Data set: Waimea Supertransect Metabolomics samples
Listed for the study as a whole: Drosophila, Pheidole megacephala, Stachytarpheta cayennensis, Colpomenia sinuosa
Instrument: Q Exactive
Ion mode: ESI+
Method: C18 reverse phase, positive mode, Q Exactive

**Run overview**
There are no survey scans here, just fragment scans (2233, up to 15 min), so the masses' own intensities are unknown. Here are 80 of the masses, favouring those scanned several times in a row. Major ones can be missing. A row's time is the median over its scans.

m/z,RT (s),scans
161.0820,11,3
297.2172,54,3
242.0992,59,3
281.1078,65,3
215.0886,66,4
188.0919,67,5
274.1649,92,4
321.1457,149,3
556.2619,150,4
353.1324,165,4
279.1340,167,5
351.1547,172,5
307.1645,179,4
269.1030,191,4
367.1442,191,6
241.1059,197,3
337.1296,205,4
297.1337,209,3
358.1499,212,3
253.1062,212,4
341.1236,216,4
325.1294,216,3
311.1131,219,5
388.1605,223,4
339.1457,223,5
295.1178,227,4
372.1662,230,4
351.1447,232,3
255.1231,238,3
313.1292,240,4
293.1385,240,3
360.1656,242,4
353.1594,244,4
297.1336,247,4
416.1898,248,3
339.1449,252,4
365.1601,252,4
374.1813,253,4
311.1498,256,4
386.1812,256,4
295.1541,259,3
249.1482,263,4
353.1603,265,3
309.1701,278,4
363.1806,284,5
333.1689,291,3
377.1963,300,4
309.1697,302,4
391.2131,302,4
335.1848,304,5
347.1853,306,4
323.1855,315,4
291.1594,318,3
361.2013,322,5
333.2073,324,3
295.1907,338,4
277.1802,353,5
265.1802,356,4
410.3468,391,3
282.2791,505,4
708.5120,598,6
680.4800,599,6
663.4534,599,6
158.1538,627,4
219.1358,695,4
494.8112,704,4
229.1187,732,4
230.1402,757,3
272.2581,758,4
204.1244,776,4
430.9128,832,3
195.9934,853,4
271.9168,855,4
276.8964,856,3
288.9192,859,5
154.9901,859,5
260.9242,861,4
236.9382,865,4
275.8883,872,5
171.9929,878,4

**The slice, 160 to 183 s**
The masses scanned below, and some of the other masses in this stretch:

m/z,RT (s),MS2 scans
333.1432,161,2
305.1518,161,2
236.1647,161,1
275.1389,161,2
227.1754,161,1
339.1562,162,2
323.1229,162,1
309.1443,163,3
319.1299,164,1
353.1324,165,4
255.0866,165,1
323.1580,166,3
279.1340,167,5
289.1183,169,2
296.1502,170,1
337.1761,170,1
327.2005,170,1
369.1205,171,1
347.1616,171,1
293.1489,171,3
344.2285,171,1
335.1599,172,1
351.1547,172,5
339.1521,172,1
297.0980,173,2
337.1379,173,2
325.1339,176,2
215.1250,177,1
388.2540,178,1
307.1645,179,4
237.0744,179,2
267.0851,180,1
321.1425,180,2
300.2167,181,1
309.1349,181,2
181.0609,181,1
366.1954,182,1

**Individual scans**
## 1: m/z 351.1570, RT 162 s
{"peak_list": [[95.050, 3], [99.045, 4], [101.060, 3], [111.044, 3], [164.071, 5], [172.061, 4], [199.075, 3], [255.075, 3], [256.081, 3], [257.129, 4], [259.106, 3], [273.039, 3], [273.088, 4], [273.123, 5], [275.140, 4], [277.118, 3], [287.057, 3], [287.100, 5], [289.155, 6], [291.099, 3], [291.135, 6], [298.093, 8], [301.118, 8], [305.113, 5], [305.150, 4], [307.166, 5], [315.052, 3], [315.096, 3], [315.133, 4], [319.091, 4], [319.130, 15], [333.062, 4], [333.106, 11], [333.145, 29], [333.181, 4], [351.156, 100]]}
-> Best ion formula, uncertain: C17H23N2O6+. This scan alone may not settle the call. Estimated probability 0.58.
Peaks: 95.050 = C6H7O+ | 99.045 = C5H7O2+ | 101.060 = C5H9O2+ | 111.044 = C6H7O2+ | 164.071 = C9H10NO2+ | 172.061 = C7H10NO4+ | 199.075 = C13H11O2+ | 255.075 = C11H13NO6+• | 256.081 = C11H14NO6+ (loss of C6H9N) | 257.129 = C15H17N2O2+ (loss of C2H6O4) | 259.106 = C11H17NO6+• | 273.088 = C14H13N2O4+ | 273.123 = C15H17N2O3+ (loss of C2H6O3) | 275.140 = C15H19N2O3+ (loss of C2H4O3) | 277.118 = C14H17N2O4+ (loss of C3H6O2) | 289.155 = C16H21N2O3+ (loss of CH2O3) | 291.099 = C14H15N2O5+ (loss of C3H8O) | 291.135 = C15H19N2O4+ (loss of C2H4O2) | 301.118 = C16H17N2O4+ | 305.113 = C15H17N2O5+ (loss of C2H6O) | 305.150 = C16H21N2O4+ (loss of CH2O2) | 307.166 = C16H23N2O4+ (loss of CO2) | 315.133 = C17H19N2O4+ (loss of 2 H2O) | 319.130 = C16H19N2O5+ (loss of CH4O) | 333.145 = C17H21N2O5+ (loss of H2O) | 351.156 = C17H23N2O6+ precursor

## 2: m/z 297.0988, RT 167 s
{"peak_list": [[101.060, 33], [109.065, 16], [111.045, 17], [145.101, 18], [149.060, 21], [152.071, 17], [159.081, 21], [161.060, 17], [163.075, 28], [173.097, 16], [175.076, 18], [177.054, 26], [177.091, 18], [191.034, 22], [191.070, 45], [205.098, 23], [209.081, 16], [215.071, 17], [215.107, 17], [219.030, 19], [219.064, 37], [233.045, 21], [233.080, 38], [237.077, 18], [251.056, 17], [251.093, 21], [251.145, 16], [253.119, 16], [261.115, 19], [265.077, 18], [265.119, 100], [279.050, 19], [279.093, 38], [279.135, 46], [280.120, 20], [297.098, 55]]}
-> Reads as metal adduct ion. Estimated probability 0.53.

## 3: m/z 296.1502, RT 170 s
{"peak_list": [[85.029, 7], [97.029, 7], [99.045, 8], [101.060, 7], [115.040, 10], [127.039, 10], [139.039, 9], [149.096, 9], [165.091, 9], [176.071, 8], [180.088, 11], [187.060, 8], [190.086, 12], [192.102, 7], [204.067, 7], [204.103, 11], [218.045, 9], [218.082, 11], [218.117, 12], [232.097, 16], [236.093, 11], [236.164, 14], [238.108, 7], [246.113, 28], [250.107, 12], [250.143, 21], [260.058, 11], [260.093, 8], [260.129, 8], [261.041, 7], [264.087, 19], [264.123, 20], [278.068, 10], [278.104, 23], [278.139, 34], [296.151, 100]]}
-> Best ion formula, uncertain: C15H22NO5+. Estimated probability 0.80.
Peaks: 85.029 = C4H5O2+ | 97.029 = C5H5O2+ | 99.045 = C5H7O2+ | 101.060 = C5H9O2+ | 115.040 = C5H7O3+ | 127.039 = C6H7O3+ | 139.039 = C7H7O3+ | 149.096 = C10H13O+ | 165.091 = C10H13O2+ | 176.071 = C10H10NO2+ | 180.088 = C6H14NO5+ | 187.060 = C8H11O5+ | 190.086 = C11H12NO2+ | 192.102 = C11H14NO2+ | 204.103 = C12H14NO2+ (loss of C3H8O3) | 218.082 = C12H12NO3+ | 218.117 = C13H16NO2+ (loss of C2H6O3) | 232.097 = C13H14NO3+ | 236.093 = C12H14NO4+ (loss of C3H8O) | 238.108 = C12H16NO4+ (loss of C3H6O) | 246.113 = C14H16NO3+ | 250.107 = C13H16NO4+ (loss of C2H6O) | 250.143 = C14H20NO3+ (loss of CH2O2) | 260.129 = C15H18NO3+ (loss of 2 H2O) | 264.123 = C14H18NO4+ (loss of CH4O) | 278.139 = C15H20NO4+ (loss of H2O) | 296.151 = C15H22NO5+ precursor

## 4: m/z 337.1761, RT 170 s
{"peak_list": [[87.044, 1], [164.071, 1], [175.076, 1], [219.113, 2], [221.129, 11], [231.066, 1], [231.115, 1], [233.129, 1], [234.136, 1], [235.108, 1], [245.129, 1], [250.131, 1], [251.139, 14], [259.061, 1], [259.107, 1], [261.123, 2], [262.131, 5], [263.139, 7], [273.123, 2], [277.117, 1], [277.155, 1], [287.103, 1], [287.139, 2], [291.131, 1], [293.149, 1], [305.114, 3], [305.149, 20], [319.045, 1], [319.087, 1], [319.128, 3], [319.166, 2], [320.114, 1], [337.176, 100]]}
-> Ion formula C17H25N2O5+; adduct and structure open. Estimated probability 0.96.
Peaks: 164.071 = C9H10NO2+ | 219.113 = C12H15N2O2+ | 221.129 = C12H17N2O2+ | 231.115 = C13H15N2O2+ | 233.129 = C13H17N2O2+ | 235.108 = C12H15N2O3+ | 251.139 = C13H19N2O3+ (loss of C4H6O2) | 261.123 = C14H17N2O3+ (loss of C3H8O2) | 262.131 = C14H18N2O3+• | 263.139 = C14H19N2O3+ (loss of C3H6O2) | 273.123 = C15H17N2O3+ | 277.155 = C15H21N2O3+ (loss of C2H4O2) | 287.139 = C16H19N2O3+ | 305.149 = C16H21N2O4+ (loss of CH4O) | 319.166 = C17H23N2O4+ (loss of H2O) | 337.176 = C17H25N2O5+ precursor

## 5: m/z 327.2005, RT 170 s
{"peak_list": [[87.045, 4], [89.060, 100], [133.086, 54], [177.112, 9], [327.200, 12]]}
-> [M+H]+ of C14H30O8; a weak lead is heptaethylene glycol, OCCOCCOCCOCCOCCOCCOCCO or something close to it. Estimated probability 0.69.
Peaks: 89.060 = C4H9O2+ | 133.086 = C6H13O3+ | 177.112 = C8H17O4+ | 327.200 = C14H31O8+ precursor
Structure candidates for C14H30O8 [M+H]+, most likely first: heptaethylene glycol, OCCOCCOCCOCCOCCOCCOCCO, p=14% | something else, p=86%

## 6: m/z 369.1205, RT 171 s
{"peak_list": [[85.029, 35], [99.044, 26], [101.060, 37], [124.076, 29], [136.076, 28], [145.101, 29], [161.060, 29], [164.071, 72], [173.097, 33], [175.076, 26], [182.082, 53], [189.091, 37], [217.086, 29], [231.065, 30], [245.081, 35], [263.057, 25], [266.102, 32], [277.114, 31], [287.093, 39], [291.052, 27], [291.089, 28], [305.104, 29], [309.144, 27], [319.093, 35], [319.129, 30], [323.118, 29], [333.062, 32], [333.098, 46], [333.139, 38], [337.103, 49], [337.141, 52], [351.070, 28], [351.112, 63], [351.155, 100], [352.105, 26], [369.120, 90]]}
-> Losses from the precursor: H2O to 351.112, CH2O2 + H2O to 305.104. By mass alone: 145.101 C11H13+, 124.076 C7H10NO+, 85.029 C4H5O2+. No formula scored well. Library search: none.

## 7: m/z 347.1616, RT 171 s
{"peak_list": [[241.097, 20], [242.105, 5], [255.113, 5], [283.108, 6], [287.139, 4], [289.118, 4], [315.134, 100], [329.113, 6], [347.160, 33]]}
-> [M+H]+ of C18H22N2O5; a weak lead is COc1cc(-c2nc3c(n2O)C(=O)CC(C)(C)C3)cc(OC)c1OC or something close to it. Estimated probability 0.52.
Peaks: 241.097 = C14H13N2O2+ | 255.113 = C15H15N2O2+ (loss of C3H8O3) | 283.108 = C16H15N2O3+ | 287.139 = C16H19N2O3+ (loss of C2H4O2) | 289.118 = C15H17N2O4+ (loss of C3H6O) | 315.134 = C17H19N2O4+ (loss of CH4O) | 347.160 = C18H23N2O5+ precursor

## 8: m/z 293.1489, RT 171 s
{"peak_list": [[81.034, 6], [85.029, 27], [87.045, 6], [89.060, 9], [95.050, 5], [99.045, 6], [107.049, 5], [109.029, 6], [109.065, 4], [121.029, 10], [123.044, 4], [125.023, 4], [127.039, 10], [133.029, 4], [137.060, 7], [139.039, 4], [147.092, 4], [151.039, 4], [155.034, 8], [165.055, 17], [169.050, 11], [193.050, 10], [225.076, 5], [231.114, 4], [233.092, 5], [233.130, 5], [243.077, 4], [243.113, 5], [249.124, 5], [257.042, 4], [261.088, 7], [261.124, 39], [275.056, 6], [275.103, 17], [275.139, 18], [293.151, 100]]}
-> Ion C15H21N2O4+, likely [M+H]+ of C15H20N2O4; structure open. Estimated probability 0.72.
Peaks: 81.034 = C5H5O+ | 85.029 = C4H5O2+ | 87.045 = C4H7O2+ | 95.050 = C6H7O+ | 99.045 = C5H7O2+ | 107.049 = C7H7O+ | 109.029 = C6H5O2+ | 109.065 = C7H9O+ | 121.029 = C7H5O2+ | 123.044 = C7H7O2+ | 125.023 = C6H5O3+ | 127.039 = C6H7O3+ | 133.029 = C8H5O2+ | 137.060 = C8H9O2+ | 139.039 = C7H7O3+ | 147.092 = C9H11N2+ | 151.039 = C8H7O3+ | 155.034 = C7H7O4+ | 165.055 = C9H9O3+ | 169.050 = C8H9O4+ | 193.050 = C10H9O4+ | 231.114 = C13H15N2O2+ (loss of C2H6O2) | 233.092 = C12H13N2O3+ (loss of C3H8O) | 233.130 = C13H17N2O2+ (loss of C2H4O2) | 243.113 = C14H15N2O2+ | 249.124 = C13H17N2O3+ (loss of C2H4O) | 261.124 = C14H17N2O3+ (loss of CH4O) | 275.139 = C15H19N2O3+ (loss of H2O) | 293.151 = C15H21N2O4+ precursor

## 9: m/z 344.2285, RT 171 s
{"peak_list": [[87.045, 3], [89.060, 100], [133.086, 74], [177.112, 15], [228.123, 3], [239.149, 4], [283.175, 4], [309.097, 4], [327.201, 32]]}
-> Appears at about the same time as scan 5, and together they fit one molecule, C14H30O8, as [M+H]+ there and [M+NH4]+ here. heptaethylene glycol, OCCOCCOCCOCCOCCOCCOCCO; C14H30O8, [M+NH4]+. No standard was run. Estimated probability 0.95. Class: Organooxygen compounds.
Peaks: 89.060 = C4H9O2+ (piece *CCOCCO) | 133.086 = C6H13O3+ (piece *CCOCCOCCO) | 177.112 = C8H17O4+ (piece *CCOCCOCCOCCO) | 327.201 = C14H31O8+ (loss of NH3)
Structure candidates for C14H30O8 [M+NH4]+, most likely first: heptaethylene glycol, OCCOCCOCCOCCOCCOCCOCCO, p=95% | something else, p=5%

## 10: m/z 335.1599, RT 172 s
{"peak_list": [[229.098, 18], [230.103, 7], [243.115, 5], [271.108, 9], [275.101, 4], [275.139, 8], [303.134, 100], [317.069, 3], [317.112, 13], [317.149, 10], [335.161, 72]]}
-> Ion formula C17H23N2O5+; adduct and structure open. Estimated probability 0.90.
Peaks: 229.098 = C13H13N2O2+ | 243.115 = C14H15N2O2+ (loss of C3H8O3) | 271.108 = C15H15N2O3+ | 275.139 = C15H19N2O3+ (loss of C2H4O2) | 303.134 = C16H19N2O4+ (loss of CH4O) | 317.149 = C17H21N2O4+ (loss of H2O) | 335.161 = C17H23N2O5+ precursor

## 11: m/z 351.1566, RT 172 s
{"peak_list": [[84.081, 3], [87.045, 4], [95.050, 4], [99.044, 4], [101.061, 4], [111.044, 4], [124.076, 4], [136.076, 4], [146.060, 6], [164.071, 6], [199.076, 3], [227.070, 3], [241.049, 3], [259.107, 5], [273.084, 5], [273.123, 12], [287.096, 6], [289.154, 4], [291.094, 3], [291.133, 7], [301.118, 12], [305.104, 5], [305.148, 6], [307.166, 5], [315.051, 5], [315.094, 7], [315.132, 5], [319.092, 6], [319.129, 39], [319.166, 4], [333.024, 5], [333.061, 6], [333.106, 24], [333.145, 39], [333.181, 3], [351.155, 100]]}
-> Best ion formula, uncertain: C17H23N2O6+. Estimated probability 0.85.
Peaks: 84.081 = C5H10N+ | 87.045 = C4H7O2+ | 95.050 = C6H7O+ | 99.044 = C5H7O2+ | 101.061 = C5H9O2+ | 111.044 = C6H7O2+ | 124.076 = C7H10NO+ | 136.076 = C8H10NO+ | 146.060 = C9H8NO+ | 164.071 = C9H10NO2+ | 199.076 = C13H11O2+ | 227.070 = C14H11O3+ | 241.049 = C14H9O4+ | 259.107 = C11H17NO6+• | 273.123 = C15H17N2O3+ (loss of C2H6O3) | 289.154 = C16H21N2O3+ (loss of CH2O3) | 291.133 = C15H19N2O4+ (loss of C2H4O2) | 301.118 = C16H17N2O4+ | 305.104 = C16H17O6+ (loss of CH6N2) | 307.166 = C16H23N2O4+ (loss of CO2) | 319.129 = C16H19N2O5+ (loss of CH4O) | 333.145 = C17H21N2O5+ (loss of H2O) | 351.155 = C17H23N2O6+ precursor

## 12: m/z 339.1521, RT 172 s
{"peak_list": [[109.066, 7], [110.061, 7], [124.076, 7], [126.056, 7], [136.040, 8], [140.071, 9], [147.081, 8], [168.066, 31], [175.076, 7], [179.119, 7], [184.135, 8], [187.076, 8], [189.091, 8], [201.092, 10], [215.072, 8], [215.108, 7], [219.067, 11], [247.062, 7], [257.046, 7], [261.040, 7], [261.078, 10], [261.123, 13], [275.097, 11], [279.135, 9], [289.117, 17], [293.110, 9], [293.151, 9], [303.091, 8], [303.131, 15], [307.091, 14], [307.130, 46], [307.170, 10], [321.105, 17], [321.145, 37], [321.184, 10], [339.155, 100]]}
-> Losses from the precursor: 2 H2O to 303.131, C2H6O to 293.110. By mass alone: 126.056 C6H8NO2+, 124.076 C7H10NO+, 110.061 C6H8NO+, 109.066 C7H9O+. No formula scored well. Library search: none.

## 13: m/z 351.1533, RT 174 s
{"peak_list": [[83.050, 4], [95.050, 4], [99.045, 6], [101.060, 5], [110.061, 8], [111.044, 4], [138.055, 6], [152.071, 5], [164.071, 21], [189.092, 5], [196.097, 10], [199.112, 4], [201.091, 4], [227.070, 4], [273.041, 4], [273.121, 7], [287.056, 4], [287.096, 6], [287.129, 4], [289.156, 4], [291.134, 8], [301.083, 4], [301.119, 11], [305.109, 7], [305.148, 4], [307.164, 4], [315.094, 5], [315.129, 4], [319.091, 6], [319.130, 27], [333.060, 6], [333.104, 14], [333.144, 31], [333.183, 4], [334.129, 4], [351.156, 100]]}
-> Best ion formula, uncertain: C17H23N2O6+. Estimated probability 0.72.
Peaks: 83.050 = C5H7O+ | 95.050 = C6H7O+ | 99.045 = C5H7O2+ | 101.060 = C5H9O2+ | 110.061 = C6H8NO+ | 111.044 = C6H7O2+ | 138.055 = C7H8NO2+ | 152.071 = C8H10NO2+ | 164.071 = C9H10NO2+ | 189.092 = C12H13O2+ | 196.097 = C10H14NO3+ | 199.112 = C14H15O+ | 201.091 = C13H13O2+ | 227.070 = C14H11O3+ | 273.121 = C12H19NO6+• | 289.156 = C16H21N2O3+ (loss of CH2O3) | 291.134 = C15H19N2O4+ (loss of C2H4O2) | 301.119 = C16H17N2O4+ | 319.130 = C16H19N2O5+ (loss of CH4O) | 333.144 = C17H21N2O5+ (loss of H2O) | 334.129 = C17H20NO6+ (loss of NH3) | 351.156 = C17H23N2O6+ precursor

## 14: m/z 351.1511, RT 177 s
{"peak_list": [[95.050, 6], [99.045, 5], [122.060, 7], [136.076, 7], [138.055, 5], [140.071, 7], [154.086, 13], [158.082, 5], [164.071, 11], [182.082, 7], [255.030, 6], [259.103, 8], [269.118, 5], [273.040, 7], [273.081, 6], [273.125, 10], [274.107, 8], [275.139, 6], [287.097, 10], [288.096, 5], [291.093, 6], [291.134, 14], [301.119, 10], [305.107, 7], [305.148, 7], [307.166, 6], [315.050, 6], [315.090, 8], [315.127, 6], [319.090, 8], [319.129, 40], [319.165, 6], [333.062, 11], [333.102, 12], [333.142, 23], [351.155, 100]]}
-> Losses from the precursor: H2O to 333.142, CH2O2 to 305.148. By mass alone: 99.045 C5H7O2+, 95.050 C6H7O+. No formula scored well. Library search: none.

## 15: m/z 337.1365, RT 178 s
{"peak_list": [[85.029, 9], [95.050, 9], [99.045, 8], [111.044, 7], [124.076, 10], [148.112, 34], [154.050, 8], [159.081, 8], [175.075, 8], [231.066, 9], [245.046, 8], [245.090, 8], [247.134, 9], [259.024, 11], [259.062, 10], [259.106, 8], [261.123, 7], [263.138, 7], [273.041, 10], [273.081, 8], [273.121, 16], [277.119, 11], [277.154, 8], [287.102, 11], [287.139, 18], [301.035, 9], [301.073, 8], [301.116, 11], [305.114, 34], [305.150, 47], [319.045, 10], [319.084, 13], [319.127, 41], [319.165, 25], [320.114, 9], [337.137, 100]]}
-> Losses from the precursor: H2O to 319.127, 2 H2O to 301.116, CH2O2 + H2O to 273.121, C2H2O3 to 263.138. By mass alone: 148.112 C10H14N+, 124.076 C7H10NO+, 99.045 C5H7O2+, 95.050 C6H7O+, 85.029 C4H5O2+. Formula candidates: C14H22N2NaO6+, score 0.35. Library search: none.

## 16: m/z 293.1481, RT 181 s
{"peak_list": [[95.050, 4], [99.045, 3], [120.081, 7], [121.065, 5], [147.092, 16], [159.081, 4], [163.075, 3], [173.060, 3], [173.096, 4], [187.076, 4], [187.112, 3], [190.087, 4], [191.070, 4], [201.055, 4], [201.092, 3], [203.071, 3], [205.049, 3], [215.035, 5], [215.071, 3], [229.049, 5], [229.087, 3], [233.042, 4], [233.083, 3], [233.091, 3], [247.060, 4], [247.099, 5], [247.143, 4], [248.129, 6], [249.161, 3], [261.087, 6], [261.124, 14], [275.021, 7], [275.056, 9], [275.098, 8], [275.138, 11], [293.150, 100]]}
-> Best ion formula, uncertain: C15H21N2O4+. This scan alone may not settle the call. Estimated probability 0.90.
Peaks: 95.050 = C6H7O+ | 99.045 = C5H7O2+ | 120.081 = C8H10N+ | 121.065 = C8H9O+ | 147.092 = C9H11N2+ | 159.081 = C11H11O+ | 163.075 = C10H11O2+ | 173.060 = C11H9O2+ | 173.096 = C12H13O+ | 187.076 = C12H11O2+ | 187.112 = C13H15O+ | 190.087 = C11H12NO2+ | 191.070 = C11H11O3+ | 201.055 = C12H9O3+ | 201.092 = C13H13O2+ (loss of C2H8N2O2) | 203.071 = C12H11O3+ (loss of C3H10N2O) | 205.049 = C11H9O4+ (loss of C4H12N2) | 215.071 = C13H11O3+ | 229.087 = C14H13O3+ | 233.083 = C13H13O4+ (loss of C2H8N2) | 247.099 = C14H15O4+ (loss of CH6N2) | 248.129 = C14H18NO3+ (loss of CH3NO) | 249.161 = C14H21N2O2+ (loss of CO2) | 261.124 = C14H17N2O3+ (loss of CH4O) | 275.138 = C15H19N2O3+ (loss of H2O) | 293.150 = C15H21N2O4+ precursor
Structure candidates for C15H20N2O4 [M+H]+, most likely first: Bripiodionen, CC(C)C1OC(=C2C(=O)C(CC(N)=O)N=C2O)C=CC1C, p=13% | Epiderstatin, CC1CC(C)C(O)=NC1=CC(=O)CC1CC(=O)N=C(O)C1, p=10% | CC1CC(C)C(O)=C(C(=N)CC2CC(=O)NC(=O)C2)C1=O, p=3% | something else, p=74%

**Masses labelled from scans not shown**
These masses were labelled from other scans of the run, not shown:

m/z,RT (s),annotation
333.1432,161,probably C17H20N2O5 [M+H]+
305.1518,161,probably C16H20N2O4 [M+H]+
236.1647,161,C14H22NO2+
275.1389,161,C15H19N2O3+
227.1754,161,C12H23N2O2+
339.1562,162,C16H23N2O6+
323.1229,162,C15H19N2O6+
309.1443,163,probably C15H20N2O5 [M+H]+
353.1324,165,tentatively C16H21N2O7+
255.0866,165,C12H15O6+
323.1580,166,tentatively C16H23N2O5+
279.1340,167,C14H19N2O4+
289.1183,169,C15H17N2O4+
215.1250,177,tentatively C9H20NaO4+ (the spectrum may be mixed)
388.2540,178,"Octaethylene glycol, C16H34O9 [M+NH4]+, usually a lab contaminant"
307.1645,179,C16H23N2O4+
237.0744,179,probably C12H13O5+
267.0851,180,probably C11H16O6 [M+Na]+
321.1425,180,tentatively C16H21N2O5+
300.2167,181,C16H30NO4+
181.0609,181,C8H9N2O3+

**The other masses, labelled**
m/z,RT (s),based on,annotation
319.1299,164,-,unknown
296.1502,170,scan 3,tentatively C15H22NO5+
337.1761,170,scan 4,C17H25N2O5+
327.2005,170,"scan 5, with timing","probably [M+H]+ of the molecule that gives 344.2285 (heptaethylene glycol), usually a lab contaminant"
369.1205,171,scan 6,unknown
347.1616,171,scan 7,"tentatively COc1cc(-c2nc3c(n2O)C(=O)CC(C)(C)C3)cc(OC)c1OC or an isomer, C18H22N2O5 [M+H]+"
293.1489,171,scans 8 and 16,probably C15H20N2O4 [M+H]+
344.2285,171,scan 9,"heptaethylene glycol, C14H30O8 [M+NH4]+, usually a lab contaminant"
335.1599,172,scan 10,C17H23N2O5+
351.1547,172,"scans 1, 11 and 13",tentatively C17H23N2O6+
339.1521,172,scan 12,unknown
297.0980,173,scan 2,probably a metal adduct ion
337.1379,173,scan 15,unknown
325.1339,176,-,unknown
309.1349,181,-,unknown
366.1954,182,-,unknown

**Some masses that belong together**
- At 171 s, 2 masses probably come from one molecule, heptaethylene glycol (C14H30O8), usually a lab contaminant: 344.2285 [M+NH4]+ and 327.2005 [M+H]+.